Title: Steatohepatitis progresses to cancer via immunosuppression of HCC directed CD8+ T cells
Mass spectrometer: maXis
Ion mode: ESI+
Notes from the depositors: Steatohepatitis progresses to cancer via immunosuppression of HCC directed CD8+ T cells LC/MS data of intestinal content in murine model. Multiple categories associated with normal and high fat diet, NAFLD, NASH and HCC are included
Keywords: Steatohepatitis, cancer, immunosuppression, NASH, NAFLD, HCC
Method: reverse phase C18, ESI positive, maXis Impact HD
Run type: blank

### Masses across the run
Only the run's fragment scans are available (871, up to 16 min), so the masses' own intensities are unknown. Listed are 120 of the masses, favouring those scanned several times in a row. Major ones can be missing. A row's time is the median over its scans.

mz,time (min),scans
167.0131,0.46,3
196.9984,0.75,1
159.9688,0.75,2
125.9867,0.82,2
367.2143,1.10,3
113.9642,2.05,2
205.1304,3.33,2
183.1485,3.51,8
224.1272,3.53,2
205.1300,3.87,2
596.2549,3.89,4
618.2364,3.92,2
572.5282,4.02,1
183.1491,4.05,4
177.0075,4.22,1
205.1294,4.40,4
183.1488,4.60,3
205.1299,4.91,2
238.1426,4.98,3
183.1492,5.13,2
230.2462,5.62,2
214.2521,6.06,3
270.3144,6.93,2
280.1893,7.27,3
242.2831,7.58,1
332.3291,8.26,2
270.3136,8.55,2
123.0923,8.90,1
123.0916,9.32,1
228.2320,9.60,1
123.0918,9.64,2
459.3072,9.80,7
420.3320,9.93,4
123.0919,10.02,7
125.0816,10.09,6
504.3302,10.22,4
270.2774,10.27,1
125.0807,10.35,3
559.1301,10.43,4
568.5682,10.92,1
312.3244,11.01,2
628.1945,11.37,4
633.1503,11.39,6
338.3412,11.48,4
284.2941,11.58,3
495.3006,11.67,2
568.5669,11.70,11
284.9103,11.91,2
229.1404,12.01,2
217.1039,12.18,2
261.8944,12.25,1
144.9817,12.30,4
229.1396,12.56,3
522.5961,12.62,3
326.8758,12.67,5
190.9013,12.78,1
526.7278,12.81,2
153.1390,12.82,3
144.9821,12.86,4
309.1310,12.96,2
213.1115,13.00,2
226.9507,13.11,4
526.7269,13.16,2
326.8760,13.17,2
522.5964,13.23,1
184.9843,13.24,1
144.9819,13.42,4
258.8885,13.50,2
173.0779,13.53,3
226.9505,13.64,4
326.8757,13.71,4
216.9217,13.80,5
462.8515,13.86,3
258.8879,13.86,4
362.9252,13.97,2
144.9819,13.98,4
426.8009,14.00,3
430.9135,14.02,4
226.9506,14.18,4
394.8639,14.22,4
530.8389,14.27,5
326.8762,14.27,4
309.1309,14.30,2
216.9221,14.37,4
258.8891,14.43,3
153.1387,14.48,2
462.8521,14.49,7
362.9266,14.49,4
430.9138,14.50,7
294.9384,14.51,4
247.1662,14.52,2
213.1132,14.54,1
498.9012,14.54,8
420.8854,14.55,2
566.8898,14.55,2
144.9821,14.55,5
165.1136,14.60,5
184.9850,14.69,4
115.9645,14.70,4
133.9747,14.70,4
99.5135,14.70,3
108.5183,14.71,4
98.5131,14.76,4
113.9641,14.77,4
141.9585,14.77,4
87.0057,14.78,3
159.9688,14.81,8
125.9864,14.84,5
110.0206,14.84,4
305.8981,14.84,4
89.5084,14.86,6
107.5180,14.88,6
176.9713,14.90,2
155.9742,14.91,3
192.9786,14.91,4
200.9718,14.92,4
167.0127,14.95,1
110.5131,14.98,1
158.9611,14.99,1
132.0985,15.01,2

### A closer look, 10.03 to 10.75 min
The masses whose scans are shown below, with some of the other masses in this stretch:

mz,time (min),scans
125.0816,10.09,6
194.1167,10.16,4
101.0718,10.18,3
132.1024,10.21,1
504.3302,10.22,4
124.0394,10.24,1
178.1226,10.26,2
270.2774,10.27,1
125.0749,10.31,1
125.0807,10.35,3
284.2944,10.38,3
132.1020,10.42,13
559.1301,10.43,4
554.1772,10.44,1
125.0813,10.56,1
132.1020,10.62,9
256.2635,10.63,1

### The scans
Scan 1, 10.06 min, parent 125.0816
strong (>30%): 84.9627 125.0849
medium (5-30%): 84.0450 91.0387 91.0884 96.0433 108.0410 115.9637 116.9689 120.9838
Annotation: Tentative composition C5H9N4+. A better scan would help confirm this.

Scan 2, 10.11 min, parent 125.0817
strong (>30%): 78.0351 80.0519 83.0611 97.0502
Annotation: Likely formula C5H8N4 ([M+H]+, ion C5H9N4+).

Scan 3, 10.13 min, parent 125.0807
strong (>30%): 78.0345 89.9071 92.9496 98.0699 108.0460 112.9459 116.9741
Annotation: Tentative composition C5H9N4+. A better scan would help confirm this.

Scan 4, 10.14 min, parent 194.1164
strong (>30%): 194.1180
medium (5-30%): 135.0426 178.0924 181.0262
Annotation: Tentative composition C11H16NO2+. A better scan would help confirm this.

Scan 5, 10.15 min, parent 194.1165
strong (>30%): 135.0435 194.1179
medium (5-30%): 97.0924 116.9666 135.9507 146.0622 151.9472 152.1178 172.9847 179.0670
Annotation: Composition C11H16NO2+; not identified further. A better scan would help confirm this.

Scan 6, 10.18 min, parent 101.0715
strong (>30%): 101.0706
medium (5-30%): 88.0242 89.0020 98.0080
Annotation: Tentative composition C4H9N2O+. A better scan would help confirm this.

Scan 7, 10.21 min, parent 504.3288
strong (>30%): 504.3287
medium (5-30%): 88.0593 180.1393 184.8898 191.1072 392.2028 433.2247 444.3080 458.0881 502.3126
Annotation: Precursor loses C2H4O2 to 444.3080.

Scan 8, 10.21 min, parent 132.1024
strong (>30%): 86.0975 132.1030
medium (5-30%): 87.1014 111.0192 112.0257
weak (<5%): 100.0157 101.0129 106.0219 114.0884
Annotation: [M+H]+ of C6H13NO2; a weak lead is Leucine, CC(C)CC(N)C(=O)O or something close to it. A better scan would help confirm this.

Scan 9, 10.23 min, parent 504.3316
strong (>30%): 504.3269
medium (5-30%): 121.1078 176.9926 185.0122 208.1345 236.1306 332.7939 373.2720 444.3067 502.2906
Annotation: Precursor loses C2H4O2 to 444.3067.

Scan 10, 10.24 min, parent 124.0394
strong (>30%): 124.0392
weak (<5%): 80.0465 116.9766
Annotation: Composition C6H6NO2+; not identified further. A better scan would help confirm this.

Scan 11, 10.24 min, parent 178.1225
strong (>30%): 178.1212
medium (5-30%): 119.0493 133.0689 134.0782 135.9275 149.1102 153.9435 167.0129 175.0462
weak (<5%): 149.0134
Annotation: Composition C11H16NO+; not identified further. A better scan would help confirm this.

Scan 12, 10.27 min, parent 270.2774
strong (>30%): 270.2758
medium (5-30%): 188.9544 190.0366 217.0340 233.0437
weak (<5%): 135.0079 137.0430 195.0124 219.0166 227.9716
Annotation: Tentative composition C17H36NO+. A better scan would help confirm this.

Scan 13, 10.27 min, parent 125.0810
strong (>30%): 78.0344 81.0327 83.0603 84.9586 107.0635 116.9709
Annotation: Tentative composition C5H9N4+. A better scan would help confirm this.

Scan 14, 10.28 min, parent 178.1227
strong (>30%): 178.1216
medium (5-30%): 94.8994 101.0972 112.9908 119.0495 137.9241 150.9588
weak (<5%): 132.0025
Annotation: Tentative composition C11H16NO+. A better scan would help confirm this.

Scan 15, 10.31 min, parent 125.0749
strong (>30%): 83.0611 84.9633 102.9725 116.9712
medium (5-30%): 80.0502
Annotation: Reads as inorganic or metal-containing ion. A better scan would help confirm this.

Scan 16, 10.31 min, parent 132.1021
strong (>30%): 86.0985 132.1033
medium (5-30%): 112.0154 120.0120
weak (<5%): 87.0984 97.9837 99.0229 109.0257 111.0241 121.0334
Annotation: Composition C6H14NO2+; not identified further. A better scan would help confirm this.

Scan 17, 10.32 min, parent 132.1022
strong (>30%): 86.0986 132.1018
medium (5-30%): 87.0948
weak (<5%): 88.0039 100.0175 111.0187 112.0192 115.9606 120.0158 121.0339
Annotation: Composition C6H14NO2+; not identified further. A better scan would help confirm this.

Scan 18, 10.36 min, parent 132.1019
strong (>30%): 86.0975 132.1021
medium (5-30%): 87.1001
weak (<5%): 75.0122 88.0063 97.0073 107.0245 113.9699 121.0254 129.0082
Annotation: Likely formula C6H13NO2 ([M+H]+, ion C6H14NO2+).
Chance of each structure for C6H13NO2 [M+H]+:
- Leucine, CC(C)CC(N)C(=O)O: 26%
- other: 74%

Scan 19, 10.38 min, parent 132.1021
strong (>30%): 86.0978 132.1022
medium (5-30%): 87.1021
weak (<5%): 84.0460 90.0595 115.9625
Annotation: Likely formula C6H13NO2 ([M+H]+, ion C6H14NO2+).
Chance of each structure for C6H13NO2 [M+H]+:
- Leucine, CC(C)CC(N)C(=O)O: 32%
- Isoleucine, CCC(C)C(N)C(=O)O: 5%
- other: 63%

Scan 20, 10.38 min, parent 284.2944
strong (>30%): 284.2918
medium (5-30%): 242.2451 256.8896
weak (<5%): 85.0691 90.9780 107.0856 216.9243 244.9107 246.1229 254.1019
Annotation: Tentative composition C18H38NO+.

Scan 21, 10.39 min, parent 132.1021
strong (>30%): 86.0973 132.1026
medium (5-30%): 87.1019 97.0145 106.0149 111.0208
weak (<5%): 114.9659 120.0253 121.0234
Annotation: [M+H]+ of C6H13NO2; a weak lead is Leucine, CC(C)CC(N)C(=O)O or something close to it. A better scan would help confirm this.

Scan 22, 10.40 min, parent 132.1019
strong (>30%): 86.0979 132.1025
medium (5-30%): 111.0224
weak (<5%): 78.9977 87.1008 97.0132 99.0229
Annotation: [M+H]+ of C6H13NO2; probably Leucine, CC(C)CC(N)C(=O)O or a near isomer.

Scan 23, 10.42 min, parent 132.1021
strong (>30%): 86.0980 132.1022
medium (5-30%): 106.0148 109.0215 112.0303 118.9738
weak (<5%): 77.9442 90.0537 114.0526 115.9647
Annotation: Likely formula C6H13NO2 ([M+H]+, ion C6H14NO2+). A better scan would help confirm this.
Chance of each structure for C6H13NO2 [M+H]+:
- Leucine, CC(C)CC(N)C(=O)O: 47%
- Isoleucine, CCC(C)C(N)C(=O)O: 6%
- other: 47%

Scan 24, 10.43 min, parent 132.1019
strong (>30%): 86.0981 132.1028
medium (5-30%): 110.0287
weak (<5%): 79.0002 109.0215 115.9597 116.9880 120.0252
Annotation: [M+H]+ of C6H13NO2; a weak lead is Leucine, CC(C)CC(N)C(=O)O or something close to it. Likely class: Carboxylic acids and derivatives.

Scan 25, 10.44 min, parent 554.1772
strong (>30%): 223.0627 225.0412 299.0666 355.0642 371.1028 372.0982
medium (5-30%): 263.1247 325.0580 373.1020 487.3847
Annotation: Reads as siloxane background ion. A better scan would help confirm this.

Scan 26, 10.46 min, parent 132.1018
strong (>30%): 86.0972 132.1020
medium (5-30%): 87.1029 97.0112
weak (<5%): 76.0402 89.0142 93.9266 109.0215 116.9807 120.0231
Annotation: [M+H]+ of C6H13NO2; a weak lead is Leucine, CC(C)CC(N)C(=O)O or something close to it.

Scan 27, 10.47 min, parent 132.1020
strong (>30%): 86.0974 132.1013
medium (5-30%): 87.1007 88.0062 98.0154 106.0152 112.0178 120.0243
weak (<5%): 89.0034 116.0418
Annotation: Likely formula C6H13NO2 ([M+H]+, ion C6H14NO2+). A better scan would help confirm this.
Chance of each structure for C6H13NO2 [M+H]+:
- Leucine, CC(C)CC(N)C(=O)O: 47%
- Isoleucine, CCC(C)C(N)C(=O)O: 6%
- other: 47%

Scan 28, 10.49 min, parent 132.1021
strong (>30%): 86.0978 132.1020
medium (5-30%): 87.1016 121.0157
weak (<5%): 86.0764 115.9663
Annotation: [M+H]+ of C6H13NO2; a weak lead is Leucine, CC(C)CC(N)C(=O)O or something close to it.

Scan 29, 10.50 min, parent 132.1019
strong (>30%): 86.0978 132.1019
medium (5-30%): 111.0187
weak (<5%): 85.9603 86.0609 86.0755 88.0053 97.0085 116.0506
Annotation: [M+H]+ of C6H13NO2; a weak lead is Leucine, CC(C)CC(N)C(=O)O or something close to it.

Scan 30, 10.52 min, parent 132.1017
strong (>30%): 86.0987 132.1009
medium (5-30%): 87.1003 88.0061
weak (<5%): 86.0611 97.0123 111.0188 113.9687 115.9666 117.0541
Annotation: Composition C6H14NO2+; not identified further. A better scan would help confirm this.

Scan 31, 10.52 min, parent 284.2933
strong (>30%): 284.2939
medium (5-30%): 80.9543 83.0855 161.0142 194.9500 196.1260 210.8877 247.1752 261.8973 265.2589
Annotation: Tentative composition C18H38NO+. A better scan would help confirm this.

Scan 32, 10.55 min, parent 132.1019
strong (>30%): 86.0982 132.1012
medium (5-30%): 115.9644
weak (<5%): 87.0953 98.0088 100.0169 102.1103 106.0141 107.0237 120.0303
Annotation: Likely formula C6H13NO2 ([M+H]+, ion C6H14NO2+). Likely class: Carboxylic acids and derivatives. A better scan would help confirm this.
Chance of each structure for C6H13NO2 [M+H]+:
- Leucine, CC(C)CC(N)C(=O)O: 47%
- Isoleucine, CCC(C)C(N)C(=O)O: 6%
- other: 47%

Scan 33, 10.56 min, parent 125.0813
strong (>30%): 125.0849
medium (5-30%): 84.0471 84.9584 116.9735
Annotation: Tentative composition C5H9N4+. A better scan would help confirm this.

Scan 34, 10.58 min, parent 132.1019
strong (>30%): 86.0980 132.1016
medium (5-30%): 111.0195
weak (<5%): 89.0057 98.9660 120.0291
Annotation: [M+H]+ of C6H13NO2; a weak lead is Leucine, CC(C)CC(N)C(=O)O or something close to it.

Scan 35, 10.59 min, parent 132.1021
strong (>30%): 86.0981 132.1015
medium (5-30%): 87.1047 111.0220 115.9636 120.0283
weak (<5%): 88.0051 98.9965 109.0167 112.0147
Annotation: [M+H]+ of C6H13NO2; a weak lead is Leucine, CC(C)CC(N)C(=O)O or something close to it.

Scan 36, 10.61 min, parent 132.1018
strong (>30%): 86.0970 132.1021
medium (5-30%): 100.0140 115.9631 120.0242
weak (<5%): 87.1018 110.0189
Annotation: Likely formula C6H13NO2 ([M+H]+, ion C6H14NO2+). A better scan would help confirm this.
Chance of each structure for C6H13NO2 [M+H]+:
- Leucine, CC(C)CC(N)C(=O)O: 45%
- Isoleucine, CCC(C)C(N)C(=O)O: 9%
- other: 46%

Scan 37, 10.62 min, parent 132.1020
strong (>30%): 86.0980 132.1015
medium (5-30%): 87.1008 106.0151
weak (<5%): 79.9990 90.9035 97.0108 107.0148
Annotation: Likely formula C6H13NO2 ([M+H]+, ion C6H14NO2+). Likely class: Carboxylic acids and derivatives. A better scan would help confirm this.
Chance of each structure for C6H13NO2 [M+H]+:
- Leucine, CC(C)CC(N)C(=O)O: 45%
- Isoleucine, CCC(C)C(N)C(=O)O: 7%
- other: 48%

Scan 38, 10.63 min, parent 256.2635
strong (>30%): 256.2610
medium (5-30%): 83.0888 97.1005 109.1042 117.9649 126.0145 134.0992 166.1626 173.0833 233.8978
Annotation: Tentative composition C16H34NO+. A better scan would help confirm this.

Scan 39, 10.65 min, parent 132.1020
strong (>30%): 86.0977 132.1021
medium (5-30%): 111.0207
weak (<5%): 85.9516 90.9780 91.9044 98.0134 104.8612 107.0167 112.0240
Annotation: Likely formula C6H13NO2 ([M+H]+, ion C6H14NO2+). A better scan would help confirm this.
Chance of each structure for C6H13NO2 [M+H]+:
- Isoleucine, CCC(C)C(N)C(=O)O: 23%
- Leucine, CC(C)CC(N)C(=O)O: 4%
- other: 73%

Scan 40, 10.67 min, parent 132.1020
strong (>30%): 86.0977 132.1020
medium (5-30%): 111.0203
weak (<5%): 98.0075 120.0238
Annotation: Likely formula C6H13NO2 ([M+H]+, ion C6H14NO2+).
Chance of each structure for C6H13NO2 [M+H]+:
- Isoleucine, CCC(C)C(N)C(=O)O: 26%
- Leucine, CC(C)CC(N)C(=O)O: 5%
- other: 69%

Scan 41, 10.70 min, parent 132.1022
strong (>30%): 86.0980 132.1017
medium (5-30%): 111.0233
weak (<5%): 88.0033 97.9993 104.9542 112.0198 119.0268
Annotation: Likely formula C6H13NO2 ([M+H]+, ion C6H14NO2+). A better scan would help confirm this.
Chance of each structure for C6H13NO2 [M+H]+:
- Isoleucine, CCC(C)C(N)C(=O)O: 23%
- Leucine, CC(C)CC(N)C(=O)O: 4%
- other: 73%

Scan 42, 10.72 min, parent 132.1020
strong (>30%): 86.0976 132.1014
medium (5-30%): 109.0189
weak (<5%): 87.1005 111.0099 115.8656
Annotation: [M+H]+ of C6H13NO2; a weak lead is Leucine, CC(C)CC(N)C(=O)O or something close to it.

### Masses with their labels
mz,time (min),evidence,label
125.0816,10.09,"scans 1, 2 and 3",probably C5H8N4 [M+H]+
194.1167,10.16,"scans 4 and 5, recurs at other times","tentatively C11H16NO2+ (perhaps background, or a peak's tail)"
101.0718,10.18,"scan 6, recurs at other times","tentatively C4H9N2O+ (perhaps background, or a peak's tail)"
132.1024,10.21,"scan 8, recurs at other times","tentatively Leucine or an isomer, C6H13NO2 [M+H]+ (perhaps background, or a peak's tail)"
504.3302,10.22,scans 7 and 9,unassigned
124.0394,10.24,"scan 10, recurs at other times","probably C6H6NO2+ (perhaps background, or a peak's tail)"
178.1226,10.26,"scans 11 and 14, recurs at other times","probably C11H16NO+ (perhaps background, or a peak's tail)"
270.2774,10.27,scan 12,tentatively C17H36NO+
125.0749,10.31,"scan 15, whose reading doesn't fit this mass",unassigned
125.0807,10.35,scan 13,tentatively C5H9N4+
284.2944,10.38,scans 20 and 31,tentatively C18H38NO+
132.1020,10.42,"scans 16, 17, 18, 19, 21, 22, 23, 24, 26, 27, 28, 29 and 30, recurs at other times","likely Leucine or an isomer, C6H13NO2 [M+H]+ (perhaps background, or a peak's tail)"
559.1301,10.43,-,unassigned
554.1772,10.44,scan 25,probably a siloxane background ion
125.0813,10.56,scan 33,tentatively C5H9N4+
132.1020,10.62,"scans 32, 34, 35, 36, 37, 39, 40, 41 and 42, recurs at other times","tentatively Leucine or an isomer, C6H13NO2 [M+H]+ (perhaps background, or a peak's tail)"
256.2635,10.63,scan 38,tentatively C16H34NO+